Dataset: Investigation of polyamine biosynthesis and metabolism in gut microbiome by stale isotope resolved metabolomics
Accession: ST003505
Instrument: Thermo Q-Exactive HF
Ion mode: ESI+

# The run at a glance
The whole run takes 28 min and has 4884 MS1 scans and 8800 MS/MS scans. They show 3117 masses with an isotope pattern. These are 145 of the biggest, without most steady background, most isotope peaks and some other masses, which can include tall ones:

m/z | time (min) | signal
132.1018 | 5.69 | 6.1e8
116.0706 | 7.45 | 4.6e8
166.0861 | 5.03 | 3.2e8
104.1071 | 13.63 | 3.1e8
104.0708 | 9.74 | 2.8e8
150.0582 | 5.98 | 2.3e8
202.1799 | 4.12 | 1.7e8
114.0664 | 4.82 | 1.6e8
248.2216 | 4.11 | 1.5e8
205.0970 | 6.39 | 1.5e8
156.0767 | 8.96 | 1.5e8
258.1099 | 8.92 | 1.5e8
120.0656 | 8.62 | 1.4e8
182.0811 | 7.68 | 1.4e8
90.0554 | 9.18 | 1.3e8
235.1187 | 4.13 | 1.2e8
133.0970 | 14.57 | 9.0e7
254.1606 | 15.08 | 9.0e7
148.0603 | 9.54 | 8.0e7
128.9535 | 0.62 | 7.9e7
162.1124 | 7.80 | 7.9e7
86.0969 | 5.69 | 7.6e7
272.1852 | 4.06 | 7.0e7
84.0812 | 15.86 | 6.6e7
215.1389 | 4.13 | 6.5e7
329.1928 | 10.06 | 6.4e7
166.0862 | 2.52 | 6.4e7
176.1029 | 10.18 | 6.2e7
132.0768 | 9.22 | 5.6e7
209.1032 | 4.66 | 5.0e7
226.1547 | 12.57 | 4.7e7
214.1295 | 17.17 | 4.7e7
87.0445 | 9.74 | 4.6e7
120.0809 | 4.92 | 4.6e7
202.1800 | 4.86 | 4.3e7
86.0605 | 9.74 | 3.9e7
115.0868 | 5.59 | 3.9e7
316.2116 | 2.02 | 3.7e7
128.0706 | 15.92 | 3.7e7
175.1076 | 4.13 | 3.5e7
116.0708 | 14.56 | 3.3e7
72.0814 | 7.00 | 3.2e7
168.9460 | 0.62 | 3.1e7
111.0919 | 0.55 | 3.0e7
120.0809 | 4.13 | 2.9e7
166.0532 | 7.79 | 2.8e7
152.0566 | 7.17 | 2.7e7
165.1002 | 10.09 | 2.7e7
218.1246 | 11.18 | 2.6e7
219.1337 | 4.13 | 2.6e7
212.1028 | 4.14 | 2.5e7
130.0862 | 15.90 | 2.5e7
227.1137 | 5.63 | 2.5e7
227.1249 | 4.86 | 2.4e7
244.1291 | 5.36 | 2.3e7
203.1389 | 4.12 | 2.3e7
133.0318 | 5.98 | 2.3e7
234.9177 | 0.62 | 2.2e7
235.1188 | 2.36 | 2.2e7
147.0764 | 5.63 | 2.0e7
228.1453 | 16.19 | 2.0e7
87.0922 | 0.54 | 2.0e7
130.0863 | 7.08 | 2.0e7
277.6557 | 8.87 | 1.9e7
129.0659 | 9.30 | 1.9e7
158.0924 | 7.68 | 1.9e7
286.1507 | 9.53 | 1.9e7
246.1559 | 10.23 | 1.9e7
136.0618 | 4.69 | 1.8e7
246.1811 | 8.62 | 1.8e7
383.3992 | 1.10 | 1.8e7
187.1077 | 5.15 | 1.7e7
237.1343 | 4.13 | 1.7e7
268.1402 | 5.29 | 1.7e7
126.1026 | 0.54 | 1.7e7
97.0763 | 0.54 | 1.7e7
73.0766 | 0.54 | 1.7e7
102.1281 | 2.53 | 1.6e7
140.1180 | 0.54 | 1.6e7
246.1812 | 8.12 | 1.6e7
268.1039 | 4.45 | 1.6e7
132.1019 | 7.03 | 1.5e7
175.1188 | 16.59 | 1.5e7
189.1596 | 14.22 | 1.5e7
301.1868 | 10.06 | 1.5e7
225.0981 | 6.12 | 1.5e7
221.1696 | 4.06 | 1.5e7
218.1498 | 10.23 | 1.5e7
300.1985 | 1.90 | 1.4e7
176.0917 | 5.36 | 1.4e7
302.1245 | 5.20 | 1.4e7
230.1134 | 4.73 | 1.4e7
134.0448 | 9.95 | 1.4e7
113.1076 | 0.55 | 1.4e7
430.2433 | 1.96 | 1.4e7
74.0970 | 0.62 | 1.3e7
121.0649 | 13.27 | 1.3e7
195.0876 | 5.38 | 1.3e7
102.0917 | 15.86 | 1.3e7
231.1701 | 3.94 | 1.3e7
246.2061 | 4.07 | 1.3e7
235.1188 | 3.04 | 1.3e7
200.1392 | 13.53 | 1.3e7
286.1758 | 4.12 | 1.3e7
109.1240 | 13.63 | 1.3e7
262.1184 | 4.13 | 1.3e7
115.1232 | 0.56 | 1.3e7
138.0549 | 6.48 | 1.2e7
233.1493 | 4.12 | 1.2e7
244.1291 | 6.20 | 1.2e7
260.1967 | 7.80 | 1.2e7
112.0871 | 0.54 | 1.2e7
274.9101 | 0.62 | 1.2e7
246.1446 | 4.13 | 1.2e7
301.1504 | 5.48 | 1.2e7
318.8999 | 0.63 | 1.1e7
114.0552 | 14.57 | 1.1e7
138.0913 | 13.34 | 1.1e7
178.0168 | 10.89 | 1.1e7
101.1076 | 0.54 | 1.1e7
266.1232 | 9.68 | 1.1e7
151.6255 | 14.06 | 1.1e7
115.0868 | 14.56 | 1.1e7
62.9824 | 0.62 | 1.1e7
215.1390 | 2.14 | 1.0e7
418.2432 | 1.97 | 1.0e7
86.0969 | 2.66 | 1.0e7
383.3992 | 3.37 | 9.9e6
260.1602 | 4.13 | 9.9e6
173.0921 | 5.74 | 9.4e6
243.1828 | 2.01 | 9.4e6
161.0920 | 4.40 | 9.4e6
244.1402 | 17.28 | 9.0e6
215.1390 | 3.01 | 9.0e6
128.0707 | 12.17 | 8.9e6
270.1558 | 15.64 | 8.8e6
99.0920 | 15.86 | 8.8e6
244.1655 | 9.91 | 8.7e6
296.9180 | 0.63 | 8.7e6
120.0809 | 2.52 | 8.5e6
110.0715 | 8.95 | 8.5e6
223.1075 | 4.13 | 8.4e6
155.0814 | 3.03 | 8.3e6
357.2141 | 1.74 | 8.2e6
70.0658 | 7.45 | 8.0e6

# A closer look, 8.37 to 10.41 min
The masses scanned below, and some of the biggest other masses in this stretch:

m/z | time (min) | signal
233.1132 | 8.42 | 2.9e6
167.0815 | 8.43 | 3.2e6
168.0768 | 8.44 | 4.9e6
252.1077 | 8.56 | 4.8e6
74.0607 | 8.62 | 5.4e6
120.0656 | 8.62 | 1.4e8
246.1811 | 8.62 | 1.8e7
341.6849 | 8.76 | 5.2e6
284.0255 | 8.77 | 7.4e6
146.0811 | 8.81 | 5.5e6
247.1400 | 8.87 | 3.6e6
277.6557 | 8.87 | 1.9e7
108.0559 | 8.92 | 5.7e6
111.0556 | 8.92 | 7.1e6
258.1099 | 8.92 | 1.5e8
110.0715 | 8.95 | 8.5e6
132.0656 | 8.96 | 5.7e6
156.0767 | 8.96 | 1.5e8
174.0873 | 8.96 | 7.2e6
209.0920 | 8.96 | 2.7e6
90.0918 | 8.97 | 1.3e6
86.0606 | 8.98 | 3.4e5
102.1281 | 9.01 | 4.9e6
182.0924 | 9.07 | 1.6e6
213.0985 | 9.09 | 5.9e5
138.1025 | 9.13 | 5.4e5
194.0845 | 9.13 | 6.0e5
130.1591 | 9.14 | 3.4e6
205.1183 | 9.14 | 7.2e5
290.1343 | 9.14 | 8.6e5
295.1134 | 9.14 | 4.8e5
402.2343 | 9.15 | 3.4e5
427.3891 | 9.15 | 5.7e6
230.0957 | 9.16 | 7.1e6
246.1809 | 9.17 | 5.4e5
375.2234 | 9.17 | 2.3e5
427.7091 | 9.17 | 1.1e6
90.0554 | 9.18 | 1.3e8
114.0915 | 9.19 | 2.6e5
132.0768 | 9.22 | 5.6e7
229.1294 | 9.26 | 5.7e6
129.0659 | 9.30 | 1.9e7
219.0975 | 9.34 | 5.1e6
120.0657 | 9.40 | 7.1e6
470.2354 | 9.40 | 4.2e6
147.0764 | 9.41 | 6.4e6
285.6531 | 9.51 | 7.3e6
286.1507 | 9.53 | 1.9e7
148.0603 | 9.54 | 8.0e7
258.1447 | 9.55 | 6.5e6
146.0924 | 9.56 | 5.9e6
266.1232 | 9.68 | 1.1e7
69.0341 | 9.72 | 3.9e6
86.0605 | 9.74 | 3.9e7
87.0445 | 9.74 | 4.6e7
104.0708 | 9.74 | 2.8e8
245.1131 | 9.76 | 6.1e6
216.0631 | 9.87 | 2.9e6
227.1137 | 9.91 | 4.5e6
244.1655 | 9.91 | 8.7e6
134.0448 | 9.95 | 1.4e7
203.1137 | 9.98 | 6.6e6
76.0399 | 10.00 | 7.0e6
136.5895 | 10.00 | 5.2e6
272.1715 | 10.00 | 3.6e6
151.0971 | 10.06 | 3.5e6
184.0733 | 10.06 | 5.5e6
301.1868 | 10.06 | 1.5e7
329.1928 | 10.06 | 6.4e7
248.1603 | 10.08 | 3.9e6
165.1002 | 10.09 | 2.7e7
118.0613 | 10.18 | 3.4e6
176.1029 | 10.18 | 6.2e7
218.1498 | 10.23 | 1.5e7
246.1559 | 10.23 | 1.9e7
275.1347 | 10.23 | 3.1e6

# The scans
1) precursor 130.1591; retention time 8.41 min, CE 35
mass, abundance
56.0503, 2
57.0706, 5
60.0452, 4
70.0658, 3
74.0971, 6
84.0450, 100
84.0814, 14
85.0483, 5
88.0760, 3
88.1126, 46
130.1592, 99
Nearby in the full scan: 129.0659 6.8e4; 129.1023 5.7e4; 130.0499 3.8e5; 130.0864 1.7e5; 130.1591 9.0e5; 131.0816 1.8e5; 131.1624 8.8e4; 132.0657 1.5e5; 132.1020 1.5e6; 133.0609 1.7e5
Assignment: Composition C8H20N+; not identified further.

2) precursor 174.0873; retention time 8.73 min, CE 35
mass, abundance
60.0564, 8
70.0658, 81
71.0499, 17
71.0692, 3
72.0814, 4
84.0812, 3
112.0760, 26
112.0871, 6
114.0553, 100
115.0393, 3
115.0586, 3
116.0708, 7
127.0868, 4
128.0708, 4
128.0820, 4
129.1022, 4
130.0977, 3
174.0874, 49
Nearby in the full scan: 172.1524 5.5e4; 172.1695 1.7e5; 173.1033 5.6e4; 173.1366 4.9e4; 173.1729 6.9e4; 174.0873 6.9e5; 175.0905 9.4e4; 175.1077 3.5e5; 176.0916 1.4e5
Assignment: C6H12N3O3+; most likely C6H11N3O3 as [M+H]+. No structure assigned.
Ranked candidates for C6H11N3O3 [M+H]+:
  2-oxoarginine, N=C(N)NCCCC(=O)C(=O)O: 0.52
  something else: 0.48
Annotated peaks:
  70.0658: C4H8N+
  71.0499: C4H7O+
  72.0814: C4H10N+
  112.0871: C5H10N3+ loss of CH2O3
  114.0553: C5H8NO2+ loss of CH4N2O
  116.0708: C5H10NO2+ loss of CH2N2O
  128.0820: C5H10N3O+ loss of CH2O2
  174.0874: C6H12N3O3+ precursor

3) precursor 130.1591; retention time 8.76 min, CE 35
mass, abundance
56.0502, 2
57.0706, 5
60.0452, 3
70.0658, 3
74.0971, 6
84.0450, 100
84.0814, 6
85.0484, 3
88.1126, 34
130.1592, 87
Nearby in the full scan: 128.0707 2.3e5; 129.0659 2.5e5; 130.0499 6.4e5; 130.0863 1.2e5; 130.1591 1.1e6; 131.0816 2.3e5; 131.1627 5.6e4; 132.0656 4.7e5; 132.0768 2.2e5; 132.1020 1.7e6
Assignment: Composition C8H20N+; not identified further.

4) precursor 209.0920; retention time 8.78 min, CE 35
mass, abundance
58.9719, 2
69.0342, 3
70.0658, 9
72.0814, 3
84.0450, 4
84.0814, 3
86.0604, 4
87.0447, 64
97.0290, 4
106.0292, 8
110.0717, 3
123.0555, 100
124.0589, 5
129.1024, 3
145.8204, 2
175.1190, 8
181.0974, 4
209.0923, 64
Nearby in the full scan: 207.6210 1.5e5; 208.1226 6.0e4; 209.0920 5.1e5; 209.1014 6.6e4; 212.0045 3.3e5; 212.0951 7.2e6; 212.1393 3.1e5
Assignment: [M]+ of C10H13N2O3, probably 4-(3-carbamoylpyridin-1-ium-1-yl)butanoic acid, NC(=O)c1ccc[n+](CCCC(=O)O)c1.
Ranked candidates for C10H13N2O3 [M]+:
  4-(3-carbamoylpyridin-1-ium-1-yl)butanoic acid, NC(=O)c1ccc[n+](CCCC(=O)O)c1: 0.70
  something else: 0.30
Annotated peaks:
  70.0658: C4H8N+
  87.0447: C4H7O2+ (*CCCC(=O)O)
  106.0292: C6H4NO+
  123.0555: C6H7N2O+ loss of C4H6O2
  181.0974: C9H13N2O2+ loss of CO
  209.0923: C10H13N2O3+ precursor

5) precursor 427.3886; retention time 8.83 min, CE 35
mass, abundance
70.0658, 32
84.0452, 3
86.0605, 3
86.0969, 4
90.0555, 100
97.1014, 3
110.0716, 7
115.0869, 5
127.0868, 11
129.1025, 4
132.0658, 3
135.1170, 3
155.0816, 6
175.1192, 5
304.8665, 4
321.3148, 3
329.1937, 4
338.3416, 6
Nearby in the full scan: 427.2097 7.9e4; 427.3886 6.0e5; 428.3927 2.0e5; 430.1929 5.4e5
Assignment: Ion formula probably C25H51N2O3+.
Annotated peaks:
  70.0658: C4H8N+
  86.0969: C5H12N+
  90.0555: C3H8NO2+
  115.0869: C5H11N2O+
  127.0868: C6H11N2O+
  155.0816: C7H11N2O2+
  338.3416: C22H44NO+ loss of C3H7NO2

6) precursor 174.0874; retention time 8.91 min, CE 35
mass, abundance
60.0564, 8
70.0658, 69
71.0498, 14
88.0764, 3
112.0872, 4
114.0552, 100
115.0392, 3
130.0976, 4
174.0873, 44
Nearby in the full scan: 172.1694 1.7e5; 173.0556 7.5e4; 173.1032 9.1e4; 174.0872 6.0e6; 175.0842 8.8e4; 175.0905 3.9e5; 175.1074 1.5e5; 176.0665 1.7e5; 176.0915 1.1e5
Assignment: C6H12N3O3+; most likely C6H11N3O3 as [M+H]+. No structure assigned. Class: Carboxylic acids and derivatives.
Ranked candidates for C6H11N3O3 [M+H]+:
  2-oxoarginine, N=C(N)NCCCC(=O)C(=O)O: 0.54
  something else: 0.46
Annotated peaks:
  70.0658: C4H8N+
  71.0498: C4H7O+
  114.0552: C5H8NO2+ loss of CH4N2O
  174.0873: C6H12N3O3+ precursor

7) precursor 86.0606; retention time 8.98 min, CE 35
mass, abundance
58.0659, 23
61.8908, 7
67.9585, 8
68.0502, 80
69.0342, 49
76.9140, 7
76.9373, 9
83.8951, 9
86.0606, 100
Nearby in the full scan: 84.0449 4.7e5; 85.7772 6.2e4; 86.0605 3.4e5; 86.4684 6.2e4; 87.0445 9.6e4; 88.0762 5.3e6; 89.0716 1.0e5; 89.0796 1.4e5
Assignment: C4H8NO+; most likely C4H7NO as [M+H]+. No structure assigned.
Ranked candidates for C4H7NO [M+H]+:
  2-Pyrrolidinone, OC1=NCCC1: 0.06
  2-amino-3-methylcyclopropan-1-one, CC1C(=O)C1N: 0.04
  crotonoamide, CC=CC(N)=O: 0.04
  cyclopropanecarboxamide, NC(=O)C1CC1: 0.04
  4-methyloxetan-2-imine, CC1CC(=N)O1: 0.04
  something else: 0.78
Annotated peaks:
  58.0659: C3H8N+ loss of CO
  68.0502: C4H6N+ loss of H2O
  69.0342: C4H5O+ loss of NH3
  86.0606: C4H8NO+ precursor

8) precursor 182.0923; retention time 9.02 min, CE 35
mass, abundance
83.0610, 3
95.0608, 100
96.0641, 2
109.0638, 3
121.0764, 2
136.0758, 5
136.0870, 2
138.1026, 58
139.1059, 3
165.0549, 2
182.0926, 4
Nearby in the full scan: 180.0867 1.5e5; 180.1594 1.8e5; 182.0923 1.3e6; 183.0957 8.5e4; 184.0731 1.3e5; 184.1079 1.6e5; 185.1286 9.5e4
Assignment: Composition C8H12N3O2+; not identified further.
Annotated peaks:
  95.0608: C5H7N2+ loss of C3H5NO2
  138.1026: C7H12N3+ loss of CO2
  182.0926: C8H12N3O2+ precursor

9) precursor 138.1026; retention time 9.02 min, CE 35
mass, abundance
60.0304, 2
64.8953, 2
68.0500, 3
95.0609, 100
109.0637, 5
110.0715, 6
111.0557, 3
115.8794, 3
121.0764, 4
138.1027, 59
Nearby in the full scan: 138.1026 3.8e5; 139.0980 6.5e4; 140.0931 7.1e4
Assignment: Appears at about the same time as scan 8, whose fragments include this mass, so it may be a piece formed before the scan. Without that clue: Composition C7H12N3+; not identified further.
Annotated peaks:
  95.0609: C5H7N2+ loss of C2H5N
  110.0715: C5H8N3+ loss of C2H4
  121.0764: C7H9N2+ loss of NH3
  138.1027: C7H12N3+ precursor

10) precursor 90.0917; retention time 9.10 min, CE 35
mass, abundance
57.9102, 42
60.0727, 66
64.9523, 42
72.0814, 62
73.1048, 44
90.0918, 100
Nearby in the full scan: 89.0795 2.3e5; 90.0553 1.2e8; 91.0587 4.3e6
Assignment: Composition C4H12NO+; not identified further. This scan alone may not settle the call. The spectrum may be mixed.

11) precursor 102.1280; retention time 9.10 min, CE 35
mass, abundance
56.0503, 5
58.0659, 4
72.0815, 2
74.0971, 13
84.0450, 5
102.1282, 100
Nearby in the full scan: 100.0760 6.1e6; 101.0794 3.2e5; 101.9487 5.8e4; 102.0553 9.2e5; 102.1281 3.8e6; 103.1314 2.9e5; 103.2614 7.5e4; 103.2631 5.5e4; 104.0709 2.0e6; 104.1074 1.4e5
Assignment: Tentatively Triethylamine, CCN(CC)CC (C6H15N, [M+H]+). Class: Organonitrogen compounds.
Ranked candidates for C6H15N [M+H]+:
  Triethylamine, CCN(CC)CC: 0.53
  something else: 0.47
Annotated peaks:
  58.0659: C3H8N+ loss of C3H8
  72.0815: C4H10N+ loss of C2H6
  74.0971: C4H12N+ loss of C2H4
  102.1282: C6H16N+ precursor

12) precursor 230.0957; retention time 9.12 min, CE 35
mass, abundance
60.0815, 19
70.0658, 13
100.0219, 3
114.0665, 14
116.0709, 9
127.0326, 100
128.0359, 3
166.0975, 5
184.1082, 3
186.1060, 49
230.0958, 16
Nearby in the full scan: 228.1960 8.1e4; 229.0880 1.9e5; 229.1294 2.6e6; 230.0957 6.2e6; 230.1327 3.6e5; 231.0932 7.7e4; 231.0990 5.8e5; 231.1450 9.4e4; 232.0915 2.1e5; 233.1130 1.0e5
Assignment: Ergothioneine, C9H15N3O2S, [M+H]+, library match (level 2). SMILES [nH]1c(CC(C(=O)[O-])[N+](C)(C)C)c[nH]c1=S.
Annotated peaks:
  60.0815: C3H10N+ protonated trimethylamine
  100.0219: C4H6NS+
  127.0326: C5H7N2S+
  186.1060: C8H16N3S+ loss of CO2
  230.0958: C9H16N3O2S+ precursor

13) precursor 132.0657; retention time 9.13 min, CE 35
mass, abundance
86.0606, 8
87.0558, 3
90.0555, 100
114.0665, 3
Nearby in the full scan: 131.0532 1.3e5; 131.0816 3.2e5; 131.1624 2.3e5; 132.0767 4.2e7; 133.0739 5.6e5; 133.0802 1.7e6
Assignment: C5H10NO3+; most likely C5H9NO3 as [M+H]+. No structure assigned. Class: Carboxylic acids and derivatives.
Ranked candidates for C5H9NO3 [M+H]+:
  N-acetylalanine, CC(=O)NC(C)C(=O)O: 0.28
  something else: 0.72
Annotated peaks:
  86.0606: C4H8NO+ loss of CH2O2
  90.0555: C3H8NO2+ loss of C2H2O

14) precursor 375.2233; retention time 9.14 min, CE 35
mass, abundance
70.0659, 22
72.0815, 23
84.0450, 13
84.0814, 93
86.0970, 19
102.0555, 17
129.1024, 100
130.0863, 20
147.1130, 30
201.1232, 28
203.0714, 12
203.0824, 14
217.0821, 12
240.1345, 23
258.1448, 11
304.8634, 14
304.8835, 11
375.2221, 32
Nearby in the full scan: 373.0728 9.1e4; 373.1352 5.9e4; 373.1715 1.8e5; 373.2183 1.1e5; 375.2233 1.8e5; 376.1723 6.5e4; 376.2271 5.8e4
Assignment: [M+H]+ of C16H30N4O6; a weak lead is glutamylvalyllysine, CC(C)C(NC(=O)C(N)CCC(=O)O)C(=O)NC(CCCCN)C(=O)O or something close to it. Class: Polypeptides.
Annotated peaks:
  70.0659: C4H8N+
  72.0815: C4H10N+
  84.0450: C4H6NO+
  84.0814: C5H10N+
  86.0970: C5H12N+
  102.0555: C4H8NO2+
  129.1024: C6H13N2O+
  130.0863: C6H12NO2+
  147.1130: C6H15N2O2+
  201.1232: C9H17N2O3+
  203.0714: C12H11O3+
  203.0824: C11H11N2O2+
  217.0821: C8H13N2O5+
  240.1345: C11H18N3O3+
  258.1448: C11H20N3O4+
  375.2221: C16H31N4O6+ precursor

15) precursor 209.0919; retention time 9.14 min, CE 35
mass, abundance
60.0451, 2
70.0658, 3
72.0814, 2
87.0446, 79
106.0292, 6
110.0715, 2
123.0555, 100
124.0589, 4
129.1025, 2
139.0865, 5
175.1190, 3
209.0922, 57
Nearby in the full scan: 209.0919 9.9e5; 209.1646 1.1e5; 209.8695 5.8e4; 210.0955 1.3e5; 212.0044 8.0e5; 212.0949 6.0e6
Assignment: [M]+ of C10H13N2O3, probably 4-(3-carbamoylpyridin-1-ium-1-yl)butanoic acid, NC(=O)c1ccc[n+](CCCC(=O)O)c1.
Ranked candidates for C10H13N2O3 [M]+:
  4-(3-carbamoylpyridin-1-ium-1-yl)butanoic acid, NC(=O)c1ccc[n+](CCCC(=O)O)c1: 0.71
  something else: 0.29
Annotated peaks:
  87.0446: C4H7O2+ (*CCCC(=O)O)
  106.0292: C6H4NO+
  123.0555: C6H7N2O+ loss of C4H6O2
  139.0865: C7H11N2O+ loss of C3H2O2
  209.0922: C10H13N2O3+ precursor

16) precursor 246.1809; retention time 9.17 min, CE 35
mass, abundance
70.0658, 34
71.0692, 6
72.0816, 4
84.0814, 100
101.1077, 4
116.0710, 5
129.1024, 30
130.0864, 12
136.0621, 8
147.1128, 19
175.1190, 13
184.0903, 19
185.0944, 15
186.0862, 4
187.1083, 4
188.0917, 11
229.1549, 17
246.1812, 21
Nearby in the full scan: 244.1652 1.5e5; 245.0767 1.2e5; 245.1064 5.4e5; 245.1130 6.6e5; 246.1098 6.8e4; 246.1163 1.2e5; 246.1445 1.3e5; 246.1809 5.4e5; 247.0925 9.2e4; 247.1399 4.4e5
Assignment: [M+H]+ of C11H23N3O3; a weak lead is Lysylvaline, CC(C)C(NC(=O)C(N)CCCCN)C(=O)O or something close to it. Class: Carboxylic acids and derivatives.
Ranked candidates for C11H23N3O3 [M+H]+:
  Lysylvaline, CC(C)C(NC(=O)C(N)CCCCN)C(=O)O: 0.19
  something else: 0.81
Annotated peaks:
  70.0658: C4H8N+
  84.0814: C5H10N+
  101.1077: C5H13N2+
  116.0710: C5H10NO2+
  129.1024: C6H13N2O+
  130.0864: C6H12NO2+
  147.1128: C6H15N2O2+ loss of C5H9NO
  187.1083: C8H15N2O3+ loss of C3H9N
  229.1549: C11H21N2O3+ loss of NH3
  246.1812: C11H24N3O3+ precursor

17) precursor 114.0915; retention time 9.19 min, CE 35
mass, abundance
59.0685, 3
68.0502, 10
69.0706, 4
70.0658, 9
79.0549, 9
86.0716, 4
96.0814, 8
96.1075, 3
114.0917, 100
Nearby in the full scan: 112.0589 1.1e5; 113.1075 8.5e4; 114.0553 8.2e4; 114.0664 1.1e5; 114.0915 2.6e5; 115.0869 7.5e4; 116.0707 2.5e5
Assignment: C6H12NO+; most likely C6H11NO as [M+H]+. No structure assigned.
Ranked candidates for C6H13NO2 [M+H-H2O]+:
  Aminocaproic acid, NCCCCCC(=O)O: 0.08
  Leucine, CC(C)CC(N)C(=O)O: 0.03
  something else: 0.89
Annotated peaks:
  68.0502: C4H6N+ loss of C2H6O
  69.0706: C5H9+ loss of CH3NO
  70.0658: C4H8N+ loss of C2H4O
  79.0549: C6H7+ loss of H2O + NH3
  96.0814: C6H10N+ loss of H2O
  114.0917: C6H12NO+ precursor

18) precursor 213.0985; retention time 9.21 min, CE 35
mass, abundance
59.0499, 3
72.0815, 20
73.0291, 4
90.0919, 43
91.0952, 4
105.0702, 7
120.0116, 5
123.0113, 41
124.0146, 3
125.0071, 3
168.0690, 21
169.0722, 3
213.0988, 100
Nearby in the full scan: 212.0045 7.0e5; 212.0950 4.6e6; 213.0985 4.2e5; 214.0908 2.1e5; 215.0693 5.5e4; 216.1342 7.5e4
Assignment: Composition C7H18NO4S+; not identified further. Class: Organic sulfonic acids and derivatives. The selected precursor is its M+1 isotope peak.

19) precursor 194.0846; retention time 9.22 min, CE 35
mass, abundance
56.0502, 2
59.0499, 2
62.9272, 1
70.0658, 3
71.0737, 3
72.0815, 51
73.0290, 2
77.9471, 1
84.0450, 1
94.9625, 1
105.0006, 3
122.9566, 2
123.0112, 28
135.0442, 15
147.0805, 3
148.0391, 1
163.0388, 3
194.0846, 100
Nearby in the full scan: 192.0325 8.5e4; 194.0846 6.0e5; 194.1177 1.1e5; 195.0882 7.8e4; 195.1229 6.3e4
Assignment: Ion formula probably C7H16NO3S+.
Annotated peaks:
  59.0499: C3H7O+
  70.0658: C4H8N+
  72.0815: C4H10N+
  105.0006: C3H5O2S+ loss of C4H11NO
  123.0112: C3H7O3S+ loss of C4H9N
  194.0846: C7H16NO3S+ precursor

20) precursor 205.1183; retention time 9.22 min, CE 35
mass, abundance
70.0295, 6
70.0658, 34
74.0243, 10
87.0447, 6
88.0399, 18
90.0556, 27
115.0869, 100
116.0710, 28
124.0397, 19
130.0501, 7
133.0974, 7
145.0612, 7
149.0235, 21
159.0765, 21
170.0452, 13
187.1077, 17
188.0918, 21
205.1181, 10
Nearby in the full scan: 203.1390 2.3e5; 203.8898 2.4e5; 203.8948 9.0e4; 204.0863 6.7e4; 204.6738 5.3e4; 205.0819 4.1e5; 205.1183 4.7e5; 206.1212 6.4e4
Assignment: C8H17N2O4+; most likely C8H16N2O4 as [M+H]+. No structure assigned. Class: Carboxylic acids and derivatives.
Annotated peaks:
  70.0295: C3H4NO+
  70.0658: C4H8N+
  74.0243: C2H4NO2+
  87.0447: C4H7O2+
  88.0399: C3H6NO2+
  90.0556: C3H8NO2+
  115.0869: C5H11N2O+ loss of C3H6O3
  116.0710: C5H10NO2+ loss of C3H7NO2
  124.0397: C6H6NO2+
  130.0501: C5H8NO3+ loss of C3H9NO
  133.0974: C5H13N2O2+ loss of C3H4O2
  145.0612: C5H9N2O3+ loss of C3H8O
  159.0765: C6H11N2O3+ loss of C2H6O
  187.1077: C8H15N2O3+ loss of H2O
  188.0918: C8H14NO4+ loss of NH3
  205.1181: C8H17N2O4+ precursor

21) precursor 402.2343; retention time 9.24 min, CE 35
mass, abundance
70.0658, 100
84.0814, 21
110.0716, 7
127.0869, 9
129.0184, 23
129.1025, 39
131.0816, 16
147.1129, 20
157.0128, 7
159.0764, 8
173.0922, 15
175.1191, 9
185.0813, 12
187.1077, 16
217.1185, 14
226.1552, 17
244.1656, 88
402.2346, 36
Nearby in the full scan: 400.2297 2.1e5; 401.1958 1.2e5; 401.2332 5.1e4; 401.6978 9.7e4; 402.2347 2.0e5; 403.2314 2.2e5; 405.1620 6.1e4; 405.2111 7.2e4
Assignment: C17H32N5O6+; most likely C17H31N5O6 as [M+H]+. No structure assigned. Class: Polypeptides.
Annotated peaks:
  70.0658: C4H8N+
  84.0814: C5H10N+
  110.0716: C5H8N3+
  127.0869: C6H11N2O+
  129.0184: C5H5O4+
  129.1025: C6H13N2O+
  131.0816: C5H11N2O2+
  147.1129: C6H15N2O2+
  157.0128: C6H5O5+
  159.0764: C6H11N2O3+
  173.0922: C7H13N2O3+
  175.1191: C6H15N4O2+
  185.0813: C9H13O4+
  187.1077: C8H15N2O3+
  217.1185: C9H17N2O4+
  226.1552: C11H20N3O2+
  244.1656: C11H22N3O3+
  402.2346: C17H32N5O6+ precursor

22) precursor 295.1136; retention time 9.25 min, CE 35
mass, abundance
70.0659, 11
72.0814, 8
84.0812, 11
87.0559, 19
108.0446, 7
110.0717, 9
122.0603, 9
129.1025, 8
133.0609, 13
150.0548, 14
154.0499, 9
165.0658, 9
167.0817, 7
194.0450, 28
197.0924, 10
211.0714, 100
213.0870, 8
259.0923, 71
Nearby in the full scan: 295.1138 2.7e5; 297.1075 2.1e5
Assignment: C10H19N2O8+; most likely C10H18N2O8 as [M+H]+. No structure assigned.
Annotated peaks:
  70.0659: C4H8N+
  72.0814: C4H10N+
  84.0812: C5H10N+
  87.0559: C3H7N2O+
  108.0446: C6H6NO+
  122.0603: C7H8NO+
  129.1025: C6H13N2O+
  133.0609: C4H9N2O3+
  150.0548: C8H8NO2+
  154.0499: C7H8NO3+
  165.0658: C8H9N2O2+
  167.0817: C8H11N2O2+
  194.0450: C9H8NO4+
  197.0924: C9H13N2O3+
  211.0714: C9H11N2O4+
  213.0870: C9H13N2O4+
  259.0923: C10H15N2O6+ loss of 2 H2O

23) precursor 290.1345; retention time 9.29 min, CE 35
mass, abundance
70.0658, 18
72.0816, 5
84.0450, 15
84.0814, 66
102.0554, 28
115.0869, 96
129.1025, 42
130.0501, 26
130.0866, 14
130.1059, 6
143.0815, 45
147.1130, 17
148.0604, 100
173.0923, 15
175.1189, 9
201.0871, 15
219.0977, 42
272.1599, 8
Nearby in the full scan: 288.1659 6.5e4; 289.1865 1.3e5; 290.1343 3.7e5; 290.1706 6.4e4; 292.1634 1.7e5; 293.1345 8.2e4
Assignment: [M+H]+ of C11H19N3O6; a weak lead is Ala-Ala-Glu, CC(N)C(=O)NC(C)C(=O)NC(CCC(=O)O)C(=O)O or something close to it.
Annotated peaks:
  70.0658: C4H8N+
  72.0816: C4H10N+
  84.0450: C4H6NO+
  84.0814: C5H10N+
  102.0554: C4H8NO2+
  115.0869: C5H11N2O+
  129.1025: C6H13N2O+
  130.0501: C5H8NO3+
  130.0866: C6H12NO2+
  143.0815: C6H11N2O2+
  147.1130: C6H15N2O2+
  148.0604: C5H10NO4+
  173.0923: C7H13N2O3+
  201.0871: C8H13N2O4+ loss of C3H7NO2
  219.0977: C8H15N2O5+ loss of C3H5NO

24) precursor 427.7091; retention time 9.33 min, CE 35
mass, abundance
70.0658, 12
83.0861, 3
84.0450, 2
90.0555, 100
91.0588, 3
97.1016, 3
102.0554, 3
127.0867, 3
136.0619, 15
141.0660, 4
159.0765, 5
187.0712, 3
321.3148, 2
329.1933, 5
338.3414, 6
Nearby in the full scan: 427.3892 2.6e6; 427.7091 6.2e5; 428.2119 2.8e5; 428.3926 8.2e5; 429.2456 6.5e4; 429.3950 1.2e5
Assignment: Fragments with one fitting formula: 136.0619 C5H6N5+, 90.0555 C3H8NO2+, 70.0658 C4H8N+. The spectrum may be mixed.

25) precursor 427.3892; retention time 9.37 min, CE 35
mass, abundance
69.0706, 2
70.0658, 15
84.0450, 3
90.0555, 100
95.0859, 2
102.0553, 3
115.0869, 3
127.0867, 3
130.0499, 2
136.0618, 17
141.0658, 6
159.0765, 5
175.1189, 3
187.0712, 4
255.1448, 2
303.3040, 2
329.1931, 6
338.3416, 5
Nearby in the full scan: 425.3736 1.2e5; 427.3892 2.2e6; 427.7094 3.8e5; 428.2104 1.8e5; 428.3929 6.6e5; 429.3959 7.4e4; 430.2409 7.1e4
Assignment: A weak lead: FA 22:1 amide of alanine, C25H47NO3, [M+NH4]+.
Annotated peaks:
  70.0658: C4H8N+
  90.0555: C3H8NO2+
  141.0658: C6H9N2O2+
  159.0765: C6H11N2O3+
  338.3416: C22H44NO+ loss of C3H7NO2

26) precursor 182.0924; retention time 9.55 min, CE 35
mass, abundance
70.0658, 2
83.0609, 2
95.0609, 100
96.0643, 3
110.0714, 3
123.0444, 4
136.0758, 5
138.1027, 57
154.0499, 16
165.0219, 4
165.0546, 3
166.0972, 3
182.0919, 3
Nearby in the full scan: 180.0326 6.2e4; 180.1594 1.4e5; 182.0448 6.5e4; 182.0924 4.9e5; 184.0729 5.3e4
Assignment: Composition C8H12N3O2+; not identified further.
Annotated peaks:
  95.0609: C5H7N2+ loss of C3H5NO2
  138.1027: C7H12N3+ loss of CO2
  182.0919: C8H12N3O2+ precursor

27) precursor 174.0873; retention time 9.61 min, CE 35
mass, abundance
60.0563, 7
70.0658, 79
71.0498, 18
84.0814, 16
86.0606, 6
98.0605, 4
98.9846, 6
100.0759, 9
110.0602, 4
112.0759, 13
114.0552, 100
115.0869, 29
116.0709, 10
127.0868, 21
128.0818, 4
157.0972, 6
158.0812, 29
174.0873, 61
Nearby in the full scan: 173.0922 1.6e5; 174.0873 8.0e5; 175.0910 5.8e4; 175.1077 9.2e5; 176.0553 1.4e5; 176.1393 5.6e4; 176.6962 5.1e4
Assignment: C6H12N3O3+; most likely C6H11N3O3 as [M+H]+. No structure assigned.
Ranked candidates for C6H11N3O3 [M+H]+:
  2-oxoarginine, N=C(N)NCCCC(=O)C(=O)O: 0.50
  something else: 0.50
Annotated peaks:
  70.0658: C4H8N+
  71.0498: C4H7O+
  84.0814: C5H10N+ loss of CH2N2O3
  86.0606: C4H8NO+ loss of C2H4N2O2
  98.0605: C5H8NO+ loss of CH4N2O2
  100.0759: C5H10NO+ loss of CH2N2O2
  114.0552: C5H8NO2+ loss of CH4N2O
  115.0869: C5H11N2O+ loss of CHNO2
  116.0709: C5H10NO2+ loss of CH2N2O
  174.0873: C6H12N3O3+ precursor

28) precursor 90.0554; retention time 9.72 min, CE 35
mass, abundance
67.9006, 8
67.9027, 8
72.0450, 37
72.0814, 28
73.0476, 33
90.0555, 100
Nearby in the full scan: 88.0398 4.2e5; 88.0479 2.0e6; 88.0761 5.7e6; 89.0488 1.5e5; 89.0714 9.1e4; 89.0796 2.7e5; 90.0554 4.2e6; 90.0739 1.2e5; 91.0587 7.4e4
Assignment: Composition C3H8NO2+; not identified further.

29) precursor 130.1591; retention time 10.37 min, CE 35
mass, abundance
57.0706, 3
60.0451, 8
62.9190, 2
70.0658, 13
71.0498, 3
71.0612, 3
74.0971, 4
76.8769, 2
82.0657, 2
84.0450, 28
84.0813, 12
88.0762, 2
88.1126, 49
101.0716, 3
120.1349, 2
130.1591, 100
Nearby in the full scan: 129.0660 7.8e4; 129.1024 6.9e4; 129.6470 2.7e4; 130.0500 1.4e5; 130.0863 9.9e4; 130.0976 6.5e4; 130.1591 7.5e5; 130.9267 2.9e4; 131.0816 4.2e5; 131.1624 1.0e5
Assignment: Composition C8H20N+; not identified further.

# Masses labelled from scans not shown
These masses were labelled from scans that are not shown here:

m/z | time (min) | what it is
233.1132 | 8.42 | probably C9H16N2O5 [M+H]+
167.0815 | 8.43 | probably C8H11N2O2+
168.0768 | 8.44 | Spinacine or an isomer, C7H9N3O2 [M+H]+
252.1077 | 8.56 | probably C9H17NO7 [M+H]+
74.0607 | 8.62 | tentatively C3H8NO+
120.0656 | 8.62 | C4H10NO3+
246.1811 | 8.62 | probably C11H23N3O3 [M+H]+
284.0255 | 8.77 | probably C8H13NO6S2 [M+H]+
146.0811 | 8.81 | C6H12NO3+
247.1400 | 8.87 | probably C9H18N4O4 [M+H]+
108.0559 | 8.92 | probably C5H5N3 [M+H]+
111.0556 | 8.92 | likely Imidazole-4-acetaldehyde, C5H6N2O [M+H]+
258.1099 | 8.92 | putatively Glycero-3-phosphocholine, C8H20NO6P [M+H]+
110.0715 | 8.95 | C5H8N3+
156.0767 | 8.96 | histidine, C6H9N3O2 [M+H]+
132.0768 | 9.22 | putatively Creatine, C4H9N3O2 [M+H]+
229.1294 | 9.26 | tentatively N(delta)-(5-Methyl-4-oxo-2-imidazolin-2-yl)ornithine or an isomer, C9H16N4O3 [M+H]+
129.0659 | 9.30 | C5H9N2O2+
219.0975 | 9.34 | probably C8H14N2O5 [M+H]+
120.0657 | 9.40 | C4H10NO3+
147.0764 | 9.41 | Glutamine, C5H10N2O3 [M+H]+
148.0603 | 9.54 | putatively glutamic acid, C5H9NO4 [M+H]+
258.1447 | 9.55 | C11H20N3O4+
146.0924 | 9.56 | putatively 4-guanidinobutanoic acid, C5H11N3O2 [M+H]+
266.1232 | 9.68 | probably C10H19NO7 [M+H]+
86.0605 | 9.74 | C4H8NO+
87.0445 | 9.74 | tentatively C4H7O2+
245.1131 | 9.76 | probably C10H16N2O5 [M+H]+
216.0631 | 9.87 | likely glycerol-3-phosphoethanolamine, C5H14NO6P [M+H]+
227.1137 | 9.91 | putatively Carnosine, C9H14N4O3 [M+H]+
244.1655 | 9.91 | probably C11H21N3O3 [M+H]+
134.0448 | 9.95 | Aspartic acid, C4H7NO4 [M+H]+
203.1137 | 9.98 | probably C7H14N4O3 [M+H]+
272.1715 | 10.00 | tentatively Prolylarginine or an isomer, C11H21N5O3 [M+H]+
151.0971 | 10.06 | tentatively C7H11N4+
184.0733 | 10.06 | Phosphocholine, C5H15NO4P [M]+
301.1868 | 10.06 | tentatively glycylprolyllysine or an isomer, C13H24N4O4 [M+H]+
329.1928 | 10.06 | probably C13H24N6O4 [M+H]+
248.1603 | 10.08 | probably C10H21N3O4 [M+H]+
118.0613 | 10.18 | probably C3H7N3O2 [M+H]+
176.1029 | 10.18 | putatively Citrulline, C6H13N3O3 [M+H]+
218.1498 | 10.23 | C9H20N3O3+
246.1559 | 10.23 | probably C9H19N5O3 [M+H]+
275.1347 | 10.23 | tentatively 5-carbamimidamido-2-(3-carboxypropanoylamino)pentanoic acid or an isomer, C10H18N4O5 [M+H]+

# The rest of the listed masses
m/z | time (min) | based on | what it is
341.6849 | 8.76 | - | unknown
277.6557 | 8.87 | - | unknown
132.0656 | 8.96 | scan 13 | probably C5H9NO3 [M+H]+
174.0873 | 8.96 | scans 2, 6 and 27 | probably C6H11N3O3 [M+H]+
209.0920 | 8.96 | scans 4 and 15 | likely 4-(3-carbamoylpyridin-1-ium-1-yl)butanoic acid, C10H13N2O3 [M]+
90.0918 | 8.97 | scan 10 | probably C4H12NO+ (the spectrum may be mixed)
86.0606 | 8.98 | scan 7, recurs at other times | probably C4H7NO [M+H]+ (perhaps background, or a peak's tail)
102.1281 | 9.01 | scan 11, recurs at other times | tentatively Triethylamine, C6H15N [M+H]+, usually a lab contaminant (perhaps background, or a peak's tail)
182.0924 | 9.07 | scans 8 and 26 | C8H12N3O2+
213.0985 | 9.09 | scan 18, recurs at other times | perhaps an isotope peak of C7H18NO4S+ (perhaps background, or a peak's tail)
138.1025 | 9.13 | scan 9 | C7H12N3+
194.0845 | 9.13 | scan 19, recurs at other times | tentatively C7H16NO3S+ (perhaps background, or a peak's tail)
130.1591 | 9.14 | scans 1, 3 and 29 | probably C8H20N+
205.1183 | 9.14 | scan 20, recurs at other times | probably C8H16N2O4 [M+H]+ (perhaps background, or a peak's tail)
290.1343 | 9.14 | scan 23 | tentatively Ala-Ala-Glu or an isomer, C11H19N3O6 [M+H]+
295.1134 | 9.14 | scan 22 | probably C10H18N2O8 [M+H]+
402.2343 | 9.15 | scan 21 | probably C17H31N5O6 [M+H]+
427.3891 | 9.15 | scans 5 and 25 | tentatively FA 22:1 amide of alanine, C25H47NO3 [M+NH4]+
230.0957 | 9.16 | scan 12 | putatively Ergothioneine, C9H15N3O2S [M+H]+
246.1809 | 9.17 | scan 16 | tentatively Lysylvaline or an isomer, C11H23N3O3 [M+H]+
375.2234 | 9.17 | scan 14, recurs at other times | tentatively glutamylvalyllysine or an isomer, C16H30N4O6 [M+H]+ (perhaps background, or a peak's tail)
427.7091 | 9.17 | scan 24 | unknown
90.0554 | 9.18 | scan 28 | probably C3H8NO2+
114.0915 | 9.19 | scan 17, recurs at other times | probably C6H11NO [M+H]+ (perhaps background, or a peak's tail)
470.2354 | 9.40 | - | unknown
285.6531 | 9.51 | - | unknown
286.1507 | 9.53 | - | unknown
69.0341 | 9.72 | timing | probably [M+H-H2O]+ of the molecule that gives 87.0445 (tentatively C4H6O2)
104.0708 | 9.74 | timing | probably [M+NH4]+ of the molecule that gives 87.0445 (tentatively C4H6O2)
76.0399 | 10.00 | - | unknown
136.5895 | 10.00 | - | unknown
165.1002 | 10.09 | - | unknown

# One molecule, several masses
- At 9.74 min, 3 masses probably come from one molecule, C4H6O2: 87.0445 [M+H]+, 104.0708 [M+NH4]+ and 69.0341 [M+H-H2O]+.